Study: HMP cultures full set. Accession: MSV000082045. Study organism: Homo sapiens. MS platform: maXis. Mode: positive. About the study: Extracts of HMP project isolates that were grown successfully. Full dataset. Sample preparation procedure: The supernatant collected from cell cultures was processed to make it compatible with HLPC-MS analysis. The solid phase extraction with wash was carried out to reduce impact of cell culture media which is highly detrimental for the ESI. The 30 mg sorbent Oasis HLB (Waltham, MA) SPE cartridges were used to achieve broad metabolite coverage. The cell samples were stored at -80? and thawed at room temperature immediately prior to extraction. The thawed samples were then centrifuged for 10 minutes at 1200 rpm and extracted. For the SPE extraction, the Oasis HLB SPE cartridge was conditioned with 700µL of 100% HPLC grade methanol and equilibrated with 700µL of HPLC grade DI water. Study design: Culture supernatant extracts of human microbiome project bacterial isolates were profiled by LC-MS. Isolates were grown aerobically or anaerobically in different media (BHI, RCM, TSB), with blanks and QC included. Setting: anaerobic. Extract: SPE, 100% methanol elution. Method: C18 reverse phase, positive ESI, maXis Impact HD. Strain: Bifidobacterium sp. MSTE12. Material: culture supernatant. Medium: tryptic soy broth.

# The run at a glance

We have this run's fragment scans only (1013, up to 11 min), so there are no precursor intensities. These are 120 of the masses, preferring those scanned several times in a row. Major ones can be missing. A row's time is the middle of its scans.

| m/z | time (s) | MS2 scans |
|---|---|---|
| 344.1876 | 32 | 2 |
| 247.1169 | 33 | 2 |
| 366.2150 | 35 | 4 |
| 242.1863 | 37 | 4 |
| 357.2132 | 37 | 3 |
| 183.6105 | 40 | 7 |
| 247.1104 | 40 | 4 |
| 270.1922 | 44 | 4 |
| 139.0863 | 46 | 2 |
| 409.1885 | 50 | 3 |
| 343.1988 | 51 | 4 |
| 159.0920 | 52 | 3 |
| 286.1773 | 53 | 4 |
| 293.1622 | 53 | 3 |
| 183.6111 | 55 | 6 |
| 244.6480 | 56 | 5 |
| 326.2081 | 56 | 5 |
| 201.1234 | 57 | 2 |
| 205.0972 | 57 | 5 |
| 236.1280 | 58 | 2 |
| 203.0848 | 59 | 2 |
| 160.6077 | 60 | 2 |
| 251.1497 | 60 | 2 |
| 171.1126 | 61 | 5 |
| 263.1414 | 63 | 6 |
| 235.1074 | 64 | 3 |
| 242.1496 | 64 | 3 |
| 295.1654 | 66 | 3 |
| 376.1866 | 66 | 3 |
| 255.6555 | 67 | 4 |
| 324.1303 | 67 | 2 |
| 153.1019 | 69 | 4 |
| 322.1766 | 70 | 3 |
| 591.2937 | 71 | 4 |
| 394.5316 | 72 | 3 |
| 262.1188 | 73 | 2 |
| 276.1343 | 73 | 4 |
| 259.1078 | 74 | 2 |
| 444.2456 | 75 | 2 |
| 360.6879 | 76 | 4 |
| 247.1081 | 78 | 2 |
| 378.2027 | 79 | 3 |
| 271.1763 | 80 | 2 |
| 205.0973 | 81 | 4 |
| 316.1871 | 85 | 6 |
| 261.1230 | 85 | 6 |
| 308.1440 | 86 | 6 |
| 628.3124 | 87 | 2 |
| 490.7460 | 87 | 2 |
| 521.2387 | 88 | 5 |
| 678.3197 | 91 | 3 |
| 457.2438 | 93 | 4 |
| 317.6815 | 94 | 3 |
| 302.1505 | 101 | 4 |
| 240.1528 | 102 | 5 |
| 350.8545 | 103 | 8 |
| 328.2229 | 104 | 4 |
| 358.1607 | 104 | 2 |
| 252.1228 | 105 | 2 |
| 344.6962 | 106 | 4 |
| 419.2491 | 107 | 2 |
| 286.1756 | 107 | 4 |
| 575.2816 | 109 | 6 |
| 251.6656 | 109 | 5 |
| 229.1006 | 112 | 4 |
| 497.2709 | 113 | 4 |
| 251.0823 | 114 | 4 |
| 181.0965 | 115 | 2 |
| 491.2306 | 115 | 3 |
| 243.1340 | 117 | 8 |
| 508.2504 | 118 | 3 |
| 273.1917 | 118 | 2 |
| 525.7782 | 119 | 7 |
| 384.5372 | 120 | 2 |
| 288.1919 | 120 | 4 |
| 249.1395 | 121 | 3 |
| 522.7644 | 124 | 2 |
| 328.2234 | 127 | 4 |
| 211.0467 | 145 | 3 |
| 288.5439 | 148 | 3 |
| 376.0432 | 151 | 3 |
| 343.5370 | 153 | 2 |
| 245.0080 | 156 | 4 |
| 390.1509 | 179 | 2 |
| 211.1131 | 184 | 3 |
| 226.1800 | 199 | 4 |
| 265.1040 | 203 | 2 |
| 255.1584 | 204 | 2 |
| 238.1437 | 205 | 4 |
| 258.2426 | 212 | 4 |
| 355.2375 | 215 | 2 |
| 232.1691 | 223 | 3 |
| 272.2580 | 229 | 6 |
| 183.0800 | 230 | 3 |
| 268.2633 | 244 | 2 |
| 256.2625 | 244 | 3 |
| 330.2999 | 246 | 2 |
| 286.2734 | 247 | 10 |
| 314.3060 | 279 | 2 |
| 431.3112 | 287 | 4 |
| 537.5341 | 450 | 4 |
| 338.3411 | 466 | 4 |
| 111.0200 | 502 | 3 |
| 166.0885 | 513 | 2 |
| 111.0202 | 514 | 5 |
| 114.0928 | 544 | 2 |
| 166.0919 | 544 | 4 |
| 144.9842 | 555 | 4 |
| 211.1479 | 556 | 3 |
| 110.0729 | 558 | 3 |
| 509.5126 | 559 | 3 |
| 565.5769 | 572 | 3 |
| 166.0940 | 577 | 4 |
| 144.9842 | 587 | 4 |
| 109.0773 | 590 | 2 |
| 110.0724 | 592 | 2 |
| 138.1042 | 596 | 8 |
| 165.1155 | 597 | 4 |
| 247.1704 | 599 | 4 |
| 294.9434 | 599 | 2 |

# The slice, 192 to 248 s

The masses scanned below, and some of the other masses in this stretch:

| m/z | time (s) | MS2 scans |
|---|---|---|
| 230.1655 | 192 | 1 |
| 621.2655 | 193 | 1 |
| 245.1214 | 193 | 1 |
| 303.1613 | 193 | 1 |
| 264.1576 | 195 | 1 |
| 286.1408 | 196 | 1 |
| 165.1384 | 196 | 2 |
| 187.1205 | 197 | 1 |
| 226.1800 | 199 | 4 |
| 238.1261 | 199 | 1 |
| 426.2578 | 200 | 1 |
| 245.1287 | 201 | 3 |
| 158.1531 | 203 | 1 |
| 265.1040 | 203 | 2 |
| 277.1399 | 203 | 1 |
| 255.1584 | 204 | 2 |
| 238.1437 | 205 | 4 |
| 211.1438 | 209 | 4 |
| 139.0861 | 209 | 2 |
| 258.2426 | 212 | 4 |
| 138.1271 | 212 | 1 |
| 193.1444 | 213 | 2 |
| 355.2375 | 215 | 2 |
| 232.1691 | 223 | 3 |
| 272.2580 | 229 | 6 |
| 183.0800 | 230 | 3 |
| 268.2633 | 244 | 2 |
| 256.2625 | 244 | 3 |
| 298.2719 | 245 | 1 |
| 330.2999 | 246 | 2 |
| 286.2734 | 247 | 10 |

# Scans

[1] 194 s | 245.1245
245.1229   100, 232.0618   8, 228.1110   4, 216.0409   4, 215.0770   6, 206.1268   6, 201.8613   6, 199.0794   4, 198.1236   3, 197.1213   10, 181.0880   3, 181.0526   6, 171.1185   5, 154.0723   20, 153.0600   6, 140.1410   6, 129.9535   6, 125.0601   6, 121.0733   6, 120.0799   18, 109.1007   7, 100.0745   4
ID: Neutral losses: CH4S to 197.1213. Small ions: 125.0601 C7H9O2+, 109.1007 C8H13+.

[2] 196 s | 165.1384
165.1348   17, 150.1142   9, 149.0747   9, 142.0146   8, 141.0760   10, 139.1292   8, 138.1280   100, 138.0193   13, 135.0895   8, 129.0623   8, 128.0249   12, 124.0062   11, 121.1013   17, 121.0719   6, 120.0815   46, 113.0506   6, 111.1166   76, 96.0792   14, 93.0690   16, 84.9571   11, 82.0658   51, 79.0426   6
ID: Ion C10H17N2+, likely [M+H]+ of C10H16N2; structure open. Confidence 0.93.
Annotated peaks: m/z 138.1280 C9H16N+ (loss of HCN) | m/z 121.1013 C9H13+ (loss of CH4N2) | m/z 120.0815 C8H10N+ (loss of C2H7N) | m/z 111.1166 C8H15+ (loss of C2H2N2) | m/z 96.0792 C6H10N+ (loss of C4H7N) | m/z 93.0690 C7H9+ (loss of C3H8N2) | m/z 82.0658 C5H8N+ (loss of C5H9N)

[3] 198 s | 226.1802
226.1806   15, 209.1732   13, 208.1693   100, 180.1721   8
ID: Composition C13H24NO2+; not identified further. A better scan would help confirm this. Confidence 0.95.
Annotated peaks: m/z 226.1806 C13H24NO2+ precursor | m/z 208.1693 C13H22NO+ (loss of H2O)

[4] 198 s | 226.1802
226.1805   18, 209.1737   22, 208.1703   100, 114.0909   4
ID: Ion C13H24NO2+, likely [M+H]+ of C13H23NO2; structure open. A better scan would help confirm this. Confidence 0.75.
Annotated peaks: m/z 226.1805 C13H24NO2+ precursor | m/z 208.1703 C13H22NO+ (loss of H2O)

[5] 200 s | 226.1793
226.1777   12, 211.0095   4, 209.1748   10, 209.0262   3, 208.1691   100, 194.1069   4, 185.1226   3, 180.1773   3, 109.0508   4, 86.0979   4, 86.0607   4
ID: Ion C13H24NO2+, likely [M+H]+ of C13H23NO2; structure open. A better scan would help confirm this. Confidence 0.75.
Annotated peaks: m/z 226.1777 C13H24NO2+ precursor | m/z 208.1691 C13H22NO+ (loss of H2O) | m/z 86.0607 C4H8NO+

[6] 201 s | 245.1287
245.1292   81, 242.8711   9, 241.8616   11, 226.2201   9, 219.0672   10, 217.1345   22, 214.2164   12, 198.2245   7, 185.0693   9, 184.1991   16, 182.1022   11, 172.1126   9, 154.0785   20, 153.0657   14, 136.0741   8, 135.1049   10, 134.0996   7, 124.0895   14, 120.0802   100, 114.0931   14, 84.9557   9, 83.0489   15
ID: [M+H]+ of C14H16N2O2; a weak lead is cyclo(L-Phe-D-Pro), O=C1NC(Cc2ccccc2)C(=O)N2CCCC12 or something close to it. Confidence 0.63. Class: Carboxylic acids and derivatives.
Annotated peaks: m/z 245.1292 C14H17N2O2+ precursor | m/z 217.1345 C13H17N2O+ (loss of CO) | m/z 185.0693 C11H9N2O+ (loss of C3H8O) | m/z 172.1126 C12H14N+ (loss of C2H3NO2) | m/z 154.0785 C12H10+• | m/z 153.0657 C7H9N2O2+ (loss of C7H8) | m/z 136.0741 C8H10NO+ | m/z 135.1049 C9H13N+• | m/z 120.0802 C8H10N+ | m/z 83.0489 C5H7O+
Chance of each structure for C14H16N2O2 [M+H]+: cyclo(L-Phe-D-Pro), O=C1NC(Cc2ccccc2)C(=O)N2CCCC12 0.43 | something else 0.57

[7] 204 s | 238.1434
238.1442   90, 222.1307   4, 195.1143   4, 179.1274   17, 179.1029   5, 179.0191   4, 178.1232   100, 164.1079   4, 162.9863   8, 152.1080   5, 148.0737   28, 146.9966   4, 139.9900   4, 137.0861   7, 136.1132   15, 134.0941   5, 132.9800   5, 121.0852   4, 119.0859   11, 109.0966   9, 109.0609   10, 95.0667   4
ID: Ion C13H20NO3+, likely [M+H]+ of C13H19NO3; structure open. A better scan would help confirm this. Confidence 0.79.
Annotated peaks: m/z 238.1442 C13H20NO3+ precursor | m/z 178.1232 C11H16NO+ (loss of C2H4O2) | m/z 119.0859 C9H11+

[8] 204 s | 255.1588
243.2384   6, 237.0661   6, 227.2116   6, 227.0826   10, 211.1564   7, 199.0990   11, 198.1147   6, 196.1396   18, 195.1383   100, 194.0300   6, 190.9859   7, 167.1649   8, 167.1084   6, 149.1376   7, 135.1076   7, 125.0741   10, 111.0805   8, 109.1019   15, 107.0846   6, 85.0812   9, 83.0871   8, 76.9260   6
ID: Ion C14H23O4+, likely [M+H]+ of C14H22O4; structure open. Confidence 0.71.
Annotated peaks: m/z 195.1383 C12H19O2+ (loss of C2H4O2) | m/z 111.0805 C7H11O+ | m/z 109.1019 C8H13+ | m/z 107.0846 C8H11+

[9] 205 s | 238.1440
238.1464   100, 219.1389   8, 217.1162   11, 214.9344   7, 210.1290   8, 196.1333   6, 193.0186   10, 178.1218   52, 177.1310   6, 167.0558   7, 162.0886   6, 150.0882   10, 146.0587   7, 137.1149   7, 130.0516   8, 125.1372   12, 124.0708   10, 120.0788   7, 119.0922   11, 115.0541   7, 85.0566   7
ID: Neutral losses: C2H2O to 196.1333, C2H4O2 to 178.1218.

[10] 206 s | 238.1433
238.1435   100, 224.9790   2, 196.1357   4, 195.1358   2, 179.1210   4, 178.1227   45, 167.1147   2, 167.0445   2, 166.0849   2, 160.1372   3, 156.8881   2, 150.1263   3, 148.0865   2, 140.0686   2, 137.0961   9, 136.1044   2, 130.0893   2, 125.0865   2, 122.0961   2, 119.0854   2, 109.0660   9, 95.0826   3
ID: Ion C13H20NO3+, likely [M+H]+ of C13H19NO3; structure open. Confidence 0.79.
Annotated peaks: m/z 238.1435 C13H20NO3+ precursor | m/z 178.1227 C11H16NO+ (loss of C2H4O2) | m/z 166.0849 C9H12NO2+ (loss of C4H8O) | m/z 150.1263 C10H16N+ (loss of C3H4O3) | m/z 137.0961 C9H13O+ | m/z 122.0961 C8H12N+ | m/z 119.0854 C9H11+

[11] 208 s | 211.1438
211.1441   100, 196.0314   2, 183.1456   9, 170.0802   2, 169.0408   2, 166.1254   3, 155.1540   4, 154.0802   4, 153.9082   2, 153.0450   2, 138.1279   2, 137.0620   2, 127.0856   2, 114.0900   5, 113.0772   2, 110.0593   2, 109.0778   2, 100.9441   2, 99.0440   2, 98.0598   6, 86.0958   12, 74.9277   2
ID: [M+H]+ of C11H18N2O2; a weak lead is Cyclo(proline-leucine), CC(C)CC1NC(=O)C2CCCN2C1=O or something close to it.

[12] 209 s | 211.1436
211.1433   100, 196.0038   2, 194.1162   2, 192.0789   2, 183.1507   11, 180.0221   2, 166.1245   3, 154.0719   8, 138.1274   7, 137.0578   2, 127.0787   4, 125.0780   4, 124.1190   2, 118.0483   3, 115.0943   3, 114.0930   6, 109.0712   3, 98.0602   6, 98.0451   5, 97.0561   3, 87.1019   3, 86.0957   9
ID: Composition C11H19N2O2+; not identified further.

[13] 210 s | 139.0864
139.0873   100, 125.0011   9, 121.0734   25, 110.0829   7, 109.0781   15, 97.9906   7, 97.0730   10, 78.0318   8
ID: Ion C7H11N2O+, likely [M+H]+ of C7H10N2O; structure open.

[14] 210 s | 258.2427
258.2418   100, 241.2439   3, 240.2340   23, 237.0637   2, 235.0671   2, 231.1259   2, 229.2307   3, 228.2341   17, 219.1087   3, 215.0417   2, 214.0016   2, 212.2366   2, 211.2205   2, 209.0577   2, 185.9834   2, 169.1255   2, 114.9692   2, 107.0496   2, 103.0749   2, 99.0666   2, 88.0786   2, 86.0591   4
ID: Ion C15H32NO2+, likely [M+H]+ of C15H31NO2; structure open.

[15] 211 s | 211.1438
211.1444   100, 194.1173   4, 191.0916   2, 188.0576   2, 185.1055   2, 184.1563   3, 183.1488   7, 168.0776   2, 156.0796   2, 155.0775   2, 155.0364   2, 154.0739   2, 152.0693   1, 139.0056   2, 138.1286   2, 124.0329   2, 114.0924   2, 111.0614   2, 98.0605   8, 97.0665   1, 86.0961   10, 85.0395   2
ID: [M+H]+ of C11H18N2O2; a weak lead is Cyclo(proline-leucine), CC(C)CC1NC(=O)C2CCCN2C1=O or something close to it. Confidence 0.69. Class: Carboxylic acids and derivatives.
Annotated peaks: m/z 211.1444 C11H19N2O2+ precursor | m/z 194.1173 C11H16NO2+ (loss of NH3) | m/z 183.1488 C10H19N2O+ (loss of CO) | m/z 154.0739 C7H10N2O2+• | m/z 152.0693 C8H10NO2+ (loss of C3H9N) | m/z 98.0605 C5H8NO+ | m/z 86.0961 C5H12N+ | m/z 85.0395 C3H5N2O+
Chance of each structure for C11H18N2O2 [M+H]+: Cyclo(proline-leucine), CC(C)CC1NC(=O)C2CCCN2C1=O 0.34 | CCCCC1NC(=O)C2CCCN2C1=O 0.10 | something else 0.56

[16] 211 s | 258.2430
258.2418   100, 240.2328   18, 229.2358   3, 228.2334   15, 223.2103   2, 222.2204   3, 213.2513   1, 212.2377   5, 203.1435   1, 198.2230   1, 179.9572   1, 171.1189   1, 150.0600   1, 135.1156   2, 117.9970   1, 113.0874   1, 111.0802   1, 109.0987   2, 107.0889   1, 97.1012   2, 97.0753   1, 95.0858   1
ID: Ion C15H32NO2+, likely [M+H]+ of C15H31NO2; structure open. A better scan would help confirm this. Confidence 0.72.
Annotated peaks: m/z 258.2418 C15H32NO2+ precursor | m/z 240.2328 C15H30NO+ (loss of H2O) | m/z 222.2204 C15H28N+ (loss of 2 H2O) | m/z 212.2377 C14H30N+ (loss of CH2O2) | m/z 135.1156 C10H15+ | m/z 111.0802 C7H11O+ | m/z 97.1012 C7H13+ | m/z 95.0858 C7H11+

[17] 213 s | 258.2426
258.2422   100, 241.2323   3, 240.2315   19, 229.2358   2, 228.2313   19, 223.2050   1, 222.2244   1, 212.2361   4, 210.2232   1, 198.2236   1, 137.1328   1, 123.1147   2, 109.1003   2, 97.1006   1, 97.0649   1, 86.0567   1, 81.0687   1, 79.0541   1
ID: Ion C15H32NO2+, likely [M+H]+ of C15H31NO2; structure open. Confidence 0.86.
Annotated peaks: m/z 258.2422 C15H32NO2+ precursor | m/z 240.2315 C15H30NO+ (loss of H2O) | m/z 228.2313 C14H30NO+ (loss of CH2O) | m/z 223.2050 C15H27O+ (loss of H2O + NH3) | m/z 212.2361 C14H30N+ (loss of CH2O2) | m/z 137.1328 C10H17+ | m/z 109.1003 C8H13+ | m/z 97.1006 C7H13+ | m/z 81.0687 C6H9+ | m/z 79.0541 C6H7+

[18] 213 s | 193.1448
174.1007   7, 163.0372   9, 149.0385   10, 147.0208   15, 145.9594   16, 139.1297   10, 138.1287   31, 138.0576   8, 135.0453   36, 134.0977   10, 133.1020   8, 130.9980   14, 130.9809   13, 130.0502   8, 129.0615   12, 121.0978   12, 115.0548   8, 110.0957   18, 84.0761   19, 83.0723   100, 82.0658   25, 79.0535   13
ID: Best ion formula, uncertain: C10H17N4+. A better scan would help confirm this.

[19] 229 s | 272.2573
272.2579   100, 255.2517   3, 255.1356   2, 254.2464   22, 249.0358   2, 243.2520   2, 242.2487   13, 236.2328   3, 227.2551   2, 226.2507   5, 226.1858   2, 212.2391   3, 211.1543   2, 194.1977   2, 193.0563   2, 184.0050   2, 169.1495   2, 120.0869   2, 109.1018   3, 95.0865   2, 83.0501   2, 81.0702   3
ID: Ion C16H34NO2+, likely [M+H]+ of C16H33NO2; structure open. Confidence 0.82.
Annotated peaks: m/z 272.2579 C16H34NO2+ precursor | m/z 254.2464 C16H32NO+ (loss of H2O) | m/z 242.2487 C15H32NO+ (loss of CH2O) | m/z 226.2507 C15H32N+ (loss of CH2O2) | m/z 109.1018 C8H13+ | m/z 83.0501 C5H7O+ | m/z 81.0702 C6H9+

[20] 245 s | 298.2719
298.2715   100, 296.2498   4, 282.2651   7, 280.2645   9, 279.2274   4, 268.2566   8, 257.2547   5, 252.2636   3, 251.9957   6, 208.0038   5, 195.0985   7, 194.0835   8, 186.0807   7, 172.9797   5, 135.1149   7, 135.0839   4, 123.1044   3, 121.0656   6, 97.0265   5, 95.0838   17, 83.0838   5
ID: Composition C18H36NO2+; not identified further. A better scan would help confirm this.

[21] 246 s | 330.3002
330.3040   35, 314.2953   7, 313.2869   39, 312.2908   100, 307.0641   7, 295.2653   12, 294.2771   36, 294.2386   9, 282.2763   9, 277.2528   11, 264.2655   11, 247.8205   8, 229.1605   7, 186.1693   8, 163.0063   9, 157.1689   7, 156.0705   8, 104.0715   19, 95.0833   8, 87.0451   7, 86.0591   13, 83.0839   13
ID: Composition C19H40NO3+; not identified further. Confidence 0.96.
Annotated peaks: m/z 312.2908 C19H38NO2+ (loss of H2O) | m/z 294.2771 C19H36NO+ (loss of 2 H2O) | m/z 282.2763 C18H36NO+ (loss of CH4O2) | m/z 277.2528 C19H33O+ (loss of 2 H2O + NH3) | m/z 104.0715 C4H10NO2+ | m/z 87.0451 C4H7O2+ | m/z 86.0591 C4H8NO+

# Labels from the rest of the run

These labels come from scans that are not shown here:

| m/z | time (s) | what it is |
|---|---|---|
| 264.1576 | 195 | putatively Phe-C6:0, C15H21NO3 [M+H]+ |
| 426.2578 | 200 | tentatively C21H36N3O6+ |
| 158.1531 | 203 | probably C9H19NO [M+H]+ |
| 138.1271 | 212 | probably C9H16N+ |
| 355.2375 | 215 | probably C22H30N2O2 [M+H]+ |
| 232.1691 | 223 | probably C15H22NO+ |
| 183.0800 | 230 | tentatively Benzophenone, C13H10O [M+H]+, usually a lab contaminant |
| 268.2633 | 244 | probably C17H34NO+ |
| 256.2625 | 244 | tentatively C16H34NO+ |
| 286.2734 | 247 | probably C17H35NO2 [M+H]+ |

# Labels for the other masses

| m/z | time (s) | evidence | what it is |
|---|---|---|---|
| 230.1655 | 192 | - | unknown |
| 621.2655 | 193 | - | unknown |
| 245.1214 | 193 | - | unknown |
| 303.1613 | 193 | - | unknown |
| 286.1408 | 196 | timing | probably [M+Na]+ of the molecule that gives 264.1576 (putatively Phe-C6:0) |
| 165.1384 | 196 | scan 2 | probably C10H16N2 [M+H]+ |
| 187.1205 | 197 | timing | probably [M+Na]+ of the molecule that gives 165.1384 (C10H16N2) |
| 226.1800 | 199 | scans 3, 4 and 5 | probably C13H23NO2 [M+H]+ |
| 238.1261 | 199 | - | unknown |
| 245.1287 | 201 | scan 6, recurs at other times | tentatively cyclo(L-Phe-D-Pro) or an isomer, C14H16N2O2 [M+H]+ (perhaps background, or a peak's tail) |
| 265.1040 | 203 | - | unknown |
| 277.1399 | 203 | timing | probably [M+Na]+ of the molecule that gives 255.1584 (C14H22O4) |
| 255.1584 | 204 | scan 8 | probably C14H22O4 [M+H]+ |
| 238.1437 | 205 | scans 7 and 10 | probably C13H19NO3 [M+H]+ |
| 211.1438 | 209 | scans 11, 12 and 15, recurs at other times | tentatively Cyclo(proline-leucine) or an isomer, C11H18N2O2 [M+H]+ (perhaps background, or a peak's tail) |
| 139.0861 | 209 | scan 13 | probably C7H10N2O [M+H]+ |
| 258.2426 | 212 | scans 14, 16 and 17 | probably C15H31NO2 [M+H]+ |
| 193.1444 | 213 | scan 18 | tentatively C10H17N4+ |
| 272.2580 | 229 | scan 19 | probably C16H33NO2 [M+H]+ |
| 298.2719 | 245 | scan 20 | probably C18H36NO2+ |
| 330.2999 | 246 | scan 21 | C19H40NO3+ |

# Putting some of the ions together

- At 195 s, 2 masses probably come from one molecule, putatively Phe-C6:0 (C15H21NO3): 264.1576 [M+H]+ and 286.1408 [M+Na]+.
- At 196 s, 2 masses probably come from one molecule, C10H16N2: 165.1384 [M+H]+ and 187.1205 [M+Na]+.
- At 204 s, 2 masses probably come from one molecule, C14H22O4: 255.1584 [M+H]+ and 277.1399 [M+Na]+.